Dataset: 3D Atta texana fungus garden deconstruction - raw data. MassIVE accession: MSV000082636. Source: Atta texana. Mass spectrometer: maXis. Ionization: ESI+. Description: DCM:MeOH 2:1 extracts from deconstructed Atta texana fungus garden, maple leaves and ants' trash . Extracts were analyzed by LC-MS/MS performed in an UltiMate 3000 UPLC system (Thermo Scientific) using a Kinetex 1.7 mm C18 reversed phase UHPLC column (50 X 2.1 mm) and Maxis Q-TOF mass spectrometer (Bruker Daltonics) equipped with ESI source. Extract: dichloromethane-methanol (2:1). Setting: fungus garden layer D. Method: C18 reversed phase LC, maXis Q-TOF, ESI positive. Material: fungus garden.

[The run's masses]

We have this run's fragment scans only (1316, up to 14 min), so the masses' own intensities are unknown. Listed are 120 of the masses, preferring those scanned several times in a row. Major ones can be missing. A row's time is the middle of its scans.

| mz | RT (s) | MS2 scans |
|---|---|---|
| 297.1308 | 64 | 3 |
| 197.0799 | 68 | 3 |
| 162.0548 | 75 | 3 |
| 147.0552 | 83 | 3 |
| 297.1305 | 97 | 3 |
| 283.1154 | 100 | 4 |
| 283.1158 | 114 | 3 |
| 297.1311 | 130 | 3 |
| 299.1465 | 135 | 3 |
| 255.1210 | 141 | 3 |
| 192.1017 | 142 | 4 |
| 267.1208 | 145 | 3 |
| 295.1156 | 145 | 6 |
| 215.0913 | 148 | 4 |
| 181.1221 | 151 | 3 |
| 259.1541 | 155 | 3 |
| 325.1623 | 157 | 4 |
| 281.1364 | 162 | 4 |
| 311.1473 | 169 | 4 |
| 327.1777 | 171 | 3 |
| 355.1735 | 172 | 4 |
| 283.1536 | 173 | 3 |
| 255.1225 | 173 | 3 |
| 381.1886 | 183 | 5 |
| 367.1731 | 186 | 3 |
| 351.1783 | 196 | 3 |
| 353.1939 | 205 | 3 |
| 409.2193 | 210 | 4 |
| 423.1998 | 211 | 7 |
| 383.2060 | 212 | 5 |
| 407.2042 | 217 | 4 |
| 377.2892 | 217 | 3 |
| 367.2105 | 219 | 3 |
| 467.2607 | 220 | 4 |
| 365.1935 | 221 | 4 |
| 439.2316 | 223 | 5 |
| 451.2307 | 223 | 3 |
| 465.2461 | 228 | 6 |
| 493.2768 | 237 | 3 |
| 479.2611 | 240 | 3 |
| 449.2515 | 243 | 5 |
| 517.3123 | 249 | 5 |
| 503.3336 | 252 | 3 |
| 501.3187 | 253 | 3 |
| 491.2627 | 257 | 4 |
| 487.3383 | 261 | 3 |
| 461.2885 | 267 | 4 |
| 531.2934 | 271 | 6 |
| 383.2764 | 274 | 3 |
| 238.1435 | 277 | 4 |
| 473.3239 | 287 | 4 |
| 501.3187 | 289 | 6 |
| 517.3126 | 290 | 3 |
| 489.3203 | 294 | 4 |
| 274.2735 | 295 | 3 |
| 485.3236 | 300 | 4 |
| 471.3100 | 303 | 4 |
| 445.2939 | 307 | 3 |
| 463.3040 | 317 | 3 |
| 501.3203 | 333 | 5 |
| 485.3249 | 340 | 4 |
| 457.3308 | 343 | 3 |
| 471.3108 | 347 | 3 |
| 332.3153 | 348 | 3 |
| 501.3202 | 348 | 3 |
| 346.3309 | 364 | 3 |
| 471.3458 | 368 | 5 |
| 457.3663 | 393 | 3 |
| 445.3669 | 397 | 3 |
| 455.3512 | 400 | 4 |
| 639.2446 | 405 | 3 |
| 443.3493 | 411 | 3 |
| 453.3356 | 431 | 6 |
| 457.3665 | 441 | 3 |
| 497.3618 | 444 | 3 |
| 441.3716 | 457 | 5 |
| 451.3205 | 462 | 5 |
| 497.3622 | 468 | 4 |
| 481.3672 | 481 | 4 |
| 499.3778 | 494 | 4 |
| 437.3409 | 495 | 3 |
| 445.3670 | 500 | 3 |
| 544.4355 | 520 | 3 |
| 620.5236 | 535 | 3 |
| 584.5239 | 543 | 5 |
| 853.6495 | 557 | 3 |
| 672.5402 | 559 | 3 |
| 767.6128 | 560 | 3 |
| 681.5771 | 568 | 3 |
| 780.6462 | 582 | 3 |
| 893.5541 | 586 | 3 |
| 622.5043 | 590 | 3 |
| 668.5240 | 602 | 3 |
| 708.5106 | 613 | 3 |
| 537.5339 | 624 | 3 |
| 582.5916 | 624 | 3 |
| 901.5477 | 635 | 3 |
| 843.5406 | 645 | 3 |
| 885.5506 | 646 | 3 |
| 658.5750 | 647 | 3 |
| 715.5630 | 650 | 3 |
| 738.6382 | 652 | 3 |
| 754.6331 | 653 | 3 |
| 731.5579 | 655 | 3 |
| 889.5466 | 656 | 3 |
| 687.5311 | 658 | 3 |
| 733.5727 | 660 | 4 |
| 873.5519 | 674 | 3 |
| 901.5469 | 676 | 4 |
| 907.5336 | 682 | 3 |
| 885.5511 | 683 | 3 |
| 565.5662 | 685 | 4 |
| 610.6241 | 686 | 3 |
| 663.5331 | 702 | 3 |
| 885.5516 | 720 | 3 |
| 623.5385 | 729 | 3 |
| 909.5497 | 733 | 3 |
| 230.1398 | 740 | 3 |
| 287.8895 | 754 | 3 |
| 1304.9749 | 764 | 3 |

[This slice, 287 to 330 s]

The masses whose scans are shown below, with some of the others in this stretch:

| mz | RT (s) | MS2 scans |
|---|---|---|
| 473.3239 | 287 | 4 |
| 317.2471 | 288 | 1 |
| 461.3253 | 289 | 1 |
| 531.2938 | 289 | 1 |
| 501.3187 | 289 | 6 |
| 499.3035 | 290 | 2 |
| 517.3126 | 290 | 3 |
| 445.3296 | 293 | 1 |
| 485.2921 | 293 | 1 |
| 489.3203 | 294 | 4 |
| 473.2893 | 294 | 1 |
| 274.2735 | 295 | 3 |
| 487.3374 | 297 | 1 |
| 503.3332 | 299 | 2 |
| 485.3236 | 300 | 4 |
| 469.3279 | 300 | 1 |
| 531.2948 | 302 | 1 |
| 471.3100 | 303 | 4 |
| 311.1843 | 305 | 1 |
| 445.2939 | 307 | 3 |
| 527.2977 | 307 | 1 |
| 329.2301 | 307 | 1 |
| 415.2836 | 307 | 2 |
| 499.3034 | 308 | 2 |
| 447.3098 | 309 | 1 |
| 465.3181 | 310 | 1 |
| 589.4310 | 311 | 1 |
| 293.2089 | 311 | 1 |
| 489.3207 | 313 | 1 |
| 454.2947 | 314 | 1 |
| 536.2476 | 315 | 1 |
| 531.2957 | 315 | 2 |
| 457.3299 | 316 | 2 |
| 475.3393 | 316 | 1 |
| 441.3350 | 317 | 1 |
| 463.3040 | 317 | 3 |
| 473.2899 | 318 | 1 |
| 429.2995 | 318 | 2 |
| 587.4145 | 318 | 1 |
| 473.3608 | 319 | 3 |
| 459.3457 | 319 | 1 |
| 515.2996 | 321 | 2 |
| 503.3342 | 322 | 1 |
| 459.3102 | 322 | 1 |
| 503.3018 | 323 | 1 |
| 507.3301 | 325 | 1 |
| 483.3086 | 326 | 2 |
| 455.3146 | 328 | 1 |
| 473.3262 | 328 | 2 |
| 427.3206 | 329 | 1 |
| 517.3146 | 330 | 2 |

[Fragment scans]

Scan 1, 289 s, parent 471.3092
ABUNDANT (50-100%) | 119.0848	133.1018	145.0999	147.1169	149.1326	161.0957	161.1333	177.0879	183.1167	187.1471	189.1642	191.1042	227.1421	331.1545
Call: Ion formula probably C29H43O5+.
Annotated peaks:
  119.0848: C9H11+
  147.1169: C11H15+
  149.1326: C11H17+
  161.0957: C11H13O+
  161.1333: C12H17+
  183.1167: C14H15+
  187.1471: C14H19+
  189.1642: C14H21+
  227.1421: C16H19O+
  331.1545: C19H23O5+

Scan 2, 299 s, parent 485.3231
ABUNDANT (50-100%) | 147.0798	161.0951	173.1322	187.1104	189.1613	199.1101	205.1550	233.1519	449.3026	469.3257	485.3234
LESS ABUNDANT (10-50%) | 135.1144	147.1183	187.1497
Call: Ion formula C30H45O5+; adduct and structure open. This scan alone may not settle the call.

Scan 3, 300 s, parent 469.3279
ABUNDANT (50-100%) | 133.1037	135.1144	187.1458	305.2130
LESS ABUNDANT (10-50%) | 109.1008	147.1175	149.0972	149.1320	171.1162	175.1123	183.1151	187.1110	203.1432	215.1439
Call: Ion formula probably C28H46NaO4+. Likely class: Steroids and steroid derivatives.
Annotated peaks:
  109.1008: C8H13+
  147.1175: C11H15+
  149.1320: C11H17+
  171.1162: C13H15+
  175.1123: C12H15O+
  187.1110: C13H15O+
  203.1432: C14H19O+
  215.1439: C15H19O+

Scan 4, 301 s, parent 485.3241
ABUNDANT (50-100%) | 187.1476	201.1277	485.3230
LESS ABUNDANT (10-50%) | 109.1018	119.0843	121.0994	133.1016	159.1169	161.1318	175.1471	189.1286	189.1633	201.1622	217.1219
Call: Ion formula probably C30H45O5+.
Annotated peaks:
  109.1018: C8H13+
  159.1169: C12H15+
  161.1318: C12H17+
  175.1471: C13H19+
  187.1476: C14H19+
  189.1633: C14H21+
  201.1277: C14H17O+
  217.1219: C14H17O2+
  485.3230: precursor

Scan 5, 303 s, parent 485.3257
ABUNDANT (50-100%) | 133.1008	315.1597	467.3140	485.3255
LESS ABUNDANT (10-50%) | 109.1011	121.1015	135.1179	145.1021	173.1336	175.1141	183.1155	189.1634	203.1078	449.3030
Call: Ion formula C30H45O5+; adduct and structure open.
Annotated peaks:
  109.1011: C8H13+
  189.1634: C14H21+
  315.1597: C19H23O4+
  449.3030: C30H41O3+ (loss of 2 H2O)
  467.3140: C30H43O4+ (loss of H2O)
  485.3255: precursor

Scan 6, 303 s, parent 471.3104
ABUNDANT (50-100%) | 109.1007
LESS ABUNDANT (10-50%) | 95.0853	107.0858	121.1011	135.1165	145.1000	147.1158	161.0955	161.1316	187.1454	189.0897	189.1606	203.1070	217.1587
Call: Ion formula C29H43O5+; adduct and structure open.
Annotated peaks:
  95.0853: C7H11+
  107.0858: C8H11+
  109.1007: C8H13+
  147.1158: C11H15+
  161.0955: C11H13O+
  161.1316: C12H17+
  203.1070: C13H15O2+
  217.1587: C15H21O+
Ranked candidates for C29H42O5 [M+H]+:
  Camphoratin G, C=C(CCC(C)C1CCC2C3=C(C(=O)CC21C)C1(C)CCC(=O)C(C)C1CC3O)C(C)C(=O)O, p=14%
  none of these, p=86%

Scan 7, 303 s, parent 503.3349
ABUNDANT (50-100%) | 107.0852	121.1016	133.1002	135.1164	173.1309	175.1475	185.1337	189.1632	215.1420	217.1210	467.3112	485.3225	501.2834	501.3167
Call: Ion formula C30H47O6+; adduct and structure open.
Annotated peaks:
  107.0852: C8H11+
  175.1475: C13H19+
  189.1632: C14H21+
  215.1420: C15H19O+
  217.1210: C14H17O2+

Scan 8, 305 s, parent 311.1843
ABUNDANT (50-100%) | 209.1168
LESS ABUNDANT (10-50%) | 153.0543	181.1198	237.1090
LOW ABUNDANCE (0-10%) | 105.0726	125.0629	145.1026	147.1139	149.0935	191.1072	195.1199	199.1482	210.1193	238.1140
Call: Ion formula probably C17H27O5+.
Annotated peaks:
  153.0543: C8H9O3+
  191.1072: C12H15O2+
  199.1482: C15H19+
  209.1168: C12H17O3+

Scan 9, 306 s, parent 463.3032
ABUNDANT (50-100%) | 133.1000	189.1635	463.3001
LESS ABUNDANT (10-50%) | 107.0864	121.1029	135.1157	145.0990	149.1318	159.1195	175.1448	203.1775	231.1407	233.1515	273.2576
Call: Fragments with one fitting formula: 149.1318 C11H17+. No formula scored well. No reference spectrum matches.

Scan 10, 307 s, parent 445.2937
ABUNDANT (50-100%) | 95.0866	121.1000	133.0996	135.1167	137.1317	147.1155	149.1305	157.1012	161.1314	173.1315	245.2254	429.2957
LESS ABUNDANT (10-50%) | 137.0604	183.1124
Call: Ion formula C27H41O5+; adduct and structure open.

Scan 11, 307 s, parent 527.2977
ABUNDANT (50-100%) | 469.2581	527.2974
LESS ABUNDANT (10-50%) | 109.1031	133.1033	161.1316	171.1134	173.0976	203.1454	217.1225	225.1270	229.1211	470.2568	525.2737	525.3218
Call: Ion formula probably C29H44NaO7+. This scan alone may not settle the call.

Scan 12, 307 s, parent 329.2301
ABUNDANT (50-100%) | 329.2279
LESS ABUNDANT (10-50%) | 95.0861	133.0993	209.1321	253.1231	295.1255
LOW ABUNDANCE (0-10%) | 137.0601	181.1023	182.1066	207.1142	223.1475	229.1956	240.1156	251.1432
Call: Fragments with one fitting formula: 95.0861 C7H11+. No formula scored well. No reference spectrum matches.

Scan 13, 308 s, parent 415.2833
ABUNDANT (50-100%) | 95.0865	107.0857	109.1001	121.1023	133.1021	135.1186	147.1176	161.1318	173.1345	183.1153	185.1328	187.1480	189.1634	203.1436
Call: Ion formula probably C26H39O4+.
Annotated peaks:
  107.0857: C8H11+
  109.1001: C8H13+
  147.1176: C11H15+
  161.1318: C12H17+
  185.1328: C14H17+
  187.1480: C14H19+
  189.1634: C14H21+
  203.1436: C14H19O+

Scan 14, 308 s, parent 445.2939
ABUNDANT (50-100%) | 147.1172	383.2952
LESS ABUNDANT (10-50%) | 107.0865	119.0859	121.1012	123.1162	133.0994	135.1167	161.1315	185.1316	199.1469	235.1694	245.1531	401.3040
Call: Ion formula C27H41O5+; adduct and structure open.
Annotated peaks:
  119.0859: C9H11+
  123.1162: C9H15+
  147.1172: C11H15+
  161.1315: C12H17+
  185.1316: C14H17+
  199.1469: C15H19+
  235.1694: C15H23O2+
  245.1531: C16H21O2+
  383.2952: C26H39O2+ (loss of CH2O3)
  401.3040: C26H41O3+ (loss of CO2)

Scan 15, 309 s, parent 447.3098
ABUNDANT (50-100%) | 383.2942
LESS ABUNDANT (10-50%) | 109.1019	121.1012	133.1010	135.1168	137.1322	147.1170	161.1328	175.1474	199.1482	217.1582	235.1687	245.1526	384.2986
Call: Ion formula C27H43O5+; adduct and structure open.
Annotated peaks:
  109.1019: C8H13+
  137.1322: C10H17+
  147.1170: C11H15+
  161.1328: C12H17+
  175.1474: C13H19+
  199.1482: C15H19+
  217.1582: C15H21O+
  235.1687: C15H23O2+
  245.1526: C16H21O2+
  383.2942: C26H39O2+ (loss of CH2O2 + H2O)

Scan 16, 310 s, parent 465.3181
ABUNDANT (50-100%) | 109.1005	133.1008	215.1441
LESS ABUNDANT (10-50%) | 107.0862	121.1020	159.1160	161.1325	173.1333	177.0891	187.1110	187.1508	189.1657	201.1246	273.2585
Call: Ion formula probably C27H45O6+. Another ion of the same compound would help confirm this.
Annotated peaks:
  107.0862: C8H11+
  109.1005: C8H13+
  159.1160: C12H15+
  161.1325: C12H17+
  187.1110: C13H15O+
  273.2585: C20H33+

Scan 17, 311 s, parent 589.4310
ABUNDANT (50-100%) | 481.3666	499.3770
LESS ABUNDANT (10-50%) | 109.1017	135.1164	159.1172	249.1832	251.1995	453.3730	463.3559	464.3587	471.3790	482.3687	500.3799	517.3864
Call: Fragments with one fitting formula: 159.1172 C12H15+, 109.1017 C8H13+. No formula scored well. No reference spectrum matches.

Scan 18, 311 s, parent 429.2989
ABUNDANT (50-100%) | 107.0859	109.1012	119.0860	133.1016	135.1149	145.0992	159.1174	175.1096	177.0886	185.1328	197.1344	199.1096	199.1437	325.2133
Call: Ion formula C27H41O4+; adduct and structure open.

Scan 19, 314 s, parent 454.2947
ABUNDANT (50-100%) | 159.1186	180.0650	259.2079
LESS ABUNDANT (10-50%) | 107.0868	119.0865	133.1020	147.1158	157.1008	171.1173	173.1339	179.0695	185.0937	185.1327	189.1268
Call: Ion formula probably C28H40NO4+.

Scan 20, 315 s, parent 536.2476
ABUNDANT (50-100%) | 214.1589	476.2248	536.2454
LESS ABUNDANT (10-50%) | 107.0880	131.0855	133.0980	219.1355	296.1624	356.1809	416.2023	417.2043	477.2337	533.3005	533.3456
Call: Fragments with one fitting formula: 131.0855 C10H11+. No formula scored well. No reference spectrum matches.

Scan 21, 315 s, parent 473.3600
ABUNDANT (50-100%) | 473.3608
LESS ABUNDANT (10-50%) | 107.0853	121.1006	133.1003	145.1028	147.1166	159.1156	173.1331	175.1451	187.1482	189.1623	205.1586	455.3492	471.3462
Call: Ion formula C30H49O4+; adduct and structure open.
Annotated peaks:
  107.0853: C8H11+
  147.1166: C11H15+
  173.1331: C13H17+
  187.1482: C14H19+
  205.1586: C14H21O+
  455.3492: C30H47O3+ (loss of H2O)
  473.3608: precursor

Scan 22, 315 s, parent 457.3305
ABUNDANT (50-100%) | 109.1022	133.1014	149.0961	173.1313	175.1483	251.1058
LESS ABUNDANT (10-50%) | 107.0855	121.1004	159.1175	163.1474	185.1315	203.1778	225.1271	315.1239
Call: Ion formula C29H45O4+; adduct and structure open.
Annotated peaks:
  107.0855: C8H11+
  149.0961: C10H13O+
  159.1175: C12H15+
  163.1474: C12H19+
  175.1483: C13H19+
  185.1315: C14H17+
  225.1271: C16H17O+
  251.1058: C17H15O2+

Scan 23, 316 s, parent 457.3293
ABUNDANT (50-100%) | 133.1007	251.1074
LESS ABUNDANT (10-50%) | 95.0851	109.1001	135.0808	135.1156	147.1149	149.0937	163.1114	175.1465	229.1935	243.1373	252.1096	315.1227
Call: Ion formula C29H45O4+; adduct and structure open.
Annotated peaks:
  95.0851: C7H11+
  135.0808: C9H11O+
  163.1114: C11H15O+
  243.1373: C16H19O2+
  251.1074: C17H15O2+

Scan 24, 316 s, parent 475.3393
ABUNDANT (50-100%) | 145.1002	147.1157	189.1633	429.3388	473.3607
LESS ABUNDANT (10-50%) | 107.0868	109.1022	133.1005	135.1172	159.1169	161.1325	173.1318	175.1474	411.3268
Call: Ion C29H47O5+, likely [M+H]+ of C29H46O5; structure open. This scan alone may not settle the call.
Annotated peaks:
  159.1169: C12H15+
  161.1325: C12H17+
  173.1318: C13H17+
  175.1474: C13H19+
  189.1633: C14H21+
  411.3268: C28H43O2+ (loss of CH2O2 + H2O)

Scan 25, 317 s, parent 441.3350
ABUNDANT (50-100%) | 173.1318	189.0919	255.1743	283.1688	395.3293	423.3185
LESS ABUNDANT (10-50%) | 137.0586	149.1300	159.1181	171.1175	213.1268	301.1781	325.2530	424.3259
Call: Ion formula C29H45O3+; adduct and structure open.
Annotated peaks:
  137.0586: C8H9O2+
  171.1175: C13H15+
  173.1318: C13H17+
  213.1268: C15H17O+
  255.1743: C18H23O+
  283.1688: C19H23O2+
  301.1781: C19H25O3+
  325.2530: C23H33O+
  395.3293: C28H43O+ (loss of CH2O2)

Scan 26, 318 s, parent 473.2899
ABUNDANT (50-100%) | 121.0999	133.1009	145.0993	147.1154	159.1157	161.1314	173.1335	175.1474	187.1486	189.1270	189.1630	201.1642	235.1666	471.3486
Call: Ion formula probably C28H41O6+.

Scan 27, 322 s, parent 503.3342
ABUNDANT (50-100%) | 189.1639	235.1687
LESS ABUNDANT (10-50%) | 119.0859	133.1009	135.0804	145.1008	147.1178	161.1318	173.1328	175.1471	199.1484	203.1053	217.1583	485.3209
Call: Ion C30H47O6+, likely [M+H]+ of C30H46O6; structure open. This scan alone may not settle the call.
Annotated peaks:
  119.0859: C9H11+
  135.0804: C9H11O+
  161.1318: C12H17+
  173.1328: C13H17+
  175.1471: C13H19+
  189.1639: C14H21+
  199.1484: C15H19+
  217.1583: C15H21O+
  235.1687: C15H23O2+

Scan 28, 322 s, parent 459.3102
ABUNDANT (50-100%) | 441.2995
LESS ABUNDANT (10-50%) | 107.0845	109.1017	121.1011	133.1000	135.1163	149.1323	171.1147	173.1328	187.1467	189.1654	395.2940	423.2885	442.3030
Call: Ion formula C28H43O5+; adduct and structure open.
Annotated peaks:
  107.0845: C8H11+
  109.1017: C8H13+
  149.1323: C11H17+
  173.1328: C13H17+
  395.2940: C27H39O2+ (loss of CH2O2 + H2O)
  423.2885: C28H39O3+ (loss of 2 H2O)
  441.2995: C28H41O4+ (loss of H2O)

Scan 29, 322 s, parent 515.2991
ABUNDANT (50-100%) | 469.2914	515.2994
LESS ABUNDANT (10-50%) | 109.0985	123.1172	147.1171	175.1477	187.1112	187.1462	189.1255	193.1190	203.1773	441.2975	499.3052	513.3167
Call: Ion formula C30H43O7+; adduct and structure open. This scan alone may not settle the call.

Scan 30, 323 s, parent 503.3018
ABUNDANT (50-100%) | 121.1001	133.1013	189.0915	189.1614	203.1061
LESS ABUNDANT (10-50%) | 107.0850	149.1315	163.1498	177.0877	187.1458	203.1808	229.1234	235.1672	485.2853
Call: Ion formula probably C29H43O7+. This scan alone may not settle the call.

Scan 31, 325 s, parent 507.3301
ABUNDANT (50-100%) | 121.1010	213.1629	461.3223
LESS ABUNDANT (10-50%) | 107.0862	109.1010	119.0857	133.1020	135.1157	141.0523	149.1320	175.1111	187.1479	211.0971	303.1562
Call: Ion formula probably C29H47O7+.

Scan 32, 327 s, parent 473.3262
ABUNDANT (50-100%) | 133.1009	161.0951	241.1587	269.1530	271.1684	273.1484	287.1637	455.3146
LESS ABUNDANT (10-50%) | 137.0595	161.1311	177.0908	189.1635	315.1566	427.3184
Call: Ion formula C29H45O5+; adduct and structure open.
Annotated peaks:
  137.0595: C8H9O2+
  161.0951: C11H13O+
  177.0908: C11H13O2+
  189.1635: C14H21+
  241.1587: C17H21O+
  269.1530: C18H21O2+
  271.1684: C18H23O2+
  273.1484: C17H21O3+
  287.1637: C18H23O3+
  427.3184: C28H43O3+ (loss of CH2O2)
  455.3146: C29H43O4+ (loss of H2O)

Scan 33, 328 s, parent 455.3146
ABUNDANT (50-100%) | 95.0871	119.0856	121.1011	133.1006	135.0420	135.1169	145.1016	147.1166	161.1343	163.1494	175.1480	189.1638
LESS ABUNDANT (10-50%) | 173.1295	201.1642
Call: Ion formula probably C29H43O4+.
Annotated peaks:
  119.0856: C9H11+
  147.1166: C11H15+
  175.1480: C13H19+
  189.1638: C14H21+
  201.1642: C15H21+

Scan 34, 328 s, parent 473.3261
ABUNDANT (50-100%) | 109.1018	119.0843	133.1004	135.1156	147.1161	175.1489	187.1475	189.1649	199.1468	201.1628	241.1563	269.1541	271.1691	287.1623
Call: Ion formula C29H45O5+; adduct and structure open.

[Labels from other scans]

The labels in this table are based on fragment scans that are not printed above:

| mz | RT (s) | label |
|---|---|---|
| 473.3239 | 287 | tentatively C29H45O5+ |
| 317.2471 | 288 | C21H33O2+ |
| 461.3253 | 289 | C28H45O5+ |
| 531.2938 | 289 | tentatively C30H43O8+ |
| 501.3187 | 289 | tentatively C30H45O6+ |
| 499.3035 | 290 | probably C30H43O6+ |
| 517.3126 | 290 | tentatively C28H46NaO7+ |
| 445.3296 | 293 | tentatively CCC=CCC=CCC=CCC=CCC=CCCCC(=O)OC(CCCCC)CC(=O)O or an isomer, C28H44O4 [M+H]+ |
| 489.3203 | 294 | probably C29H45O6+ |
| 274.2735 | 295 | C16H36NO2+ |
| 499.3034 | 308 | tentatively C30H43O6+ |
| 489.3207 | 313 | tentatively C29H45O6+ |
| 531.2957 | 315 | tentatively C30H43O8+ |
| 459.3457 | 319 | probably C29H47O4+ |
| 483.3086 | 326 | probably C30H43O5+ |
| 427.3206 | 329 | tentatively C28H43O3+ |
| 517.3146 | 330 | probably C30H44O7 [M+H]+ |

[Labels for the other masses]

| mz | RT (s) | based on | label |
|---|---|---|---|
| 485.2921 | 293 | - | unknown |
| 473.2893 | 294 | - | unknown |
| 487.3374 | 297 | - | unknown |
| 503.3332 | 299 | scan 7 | C30H47O6+ |
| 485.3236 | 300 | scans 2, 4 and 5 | probably C30H45O5+ |
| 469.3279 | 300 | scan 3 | tentatively C28H46NaO4+ |
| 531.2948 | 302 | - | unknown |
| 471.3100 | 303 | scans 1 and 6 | tentatively C29H43O5+ |
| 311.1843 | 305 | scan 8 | tentatively C17H27O5+ |
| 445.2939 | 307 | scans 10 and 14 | probably C27H41O5+ |
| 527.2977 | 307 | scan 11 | tentatively C29H44NaO7+ |
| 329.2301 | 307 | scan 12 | unknown |
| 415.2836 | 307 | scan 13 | tentatively C26H39O4+ |
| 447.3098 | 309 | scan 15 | C27H43O5+ |
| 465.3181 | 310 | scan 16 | tentatively C27H45O6+ |
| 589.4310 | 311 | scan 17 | unknown |
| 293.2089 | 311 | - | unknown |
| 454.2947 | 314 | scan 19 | tentatively C28H40NO4+ |
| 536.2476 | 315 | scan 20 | unknown |
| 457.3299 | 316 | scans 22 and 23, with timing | probably [M+H-H2O]+ of the molecule that gives 475.3393 (C29H46O5) |
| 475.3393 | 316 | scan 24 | probably C29H46O5 [M+H]+ |
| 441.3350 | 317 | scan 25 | C29H45O3+ |
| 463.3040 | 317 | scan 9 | unknown |
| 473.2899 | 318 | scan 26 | tentatively C28H41O6+ |
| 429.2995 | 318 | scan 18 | probably C27H41O4+ |
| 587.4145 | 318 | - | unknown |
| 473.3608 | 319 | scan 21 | C30H49O4+ |
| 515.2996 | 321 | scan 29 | probably C30H43O7+ |
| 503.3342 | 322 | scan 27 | probably C30H46O6 [M+H]+ |
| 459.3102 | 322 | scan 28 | C28H43O5+ |
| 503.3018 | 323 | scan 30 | tentatively C29H43O7+ |
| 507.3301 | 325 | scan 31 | tentatively C29H47O7+ |
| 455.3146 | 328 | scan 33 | tentatively C29H43O4+ |
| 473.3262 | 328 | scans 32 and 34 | C29H45O5+ |

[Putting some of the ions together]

- At 316 s, 2 masses probably come from one molecule, C29H46O5: 475.3393 [M+H]+ and 457.3299 [M+H-H2O]+.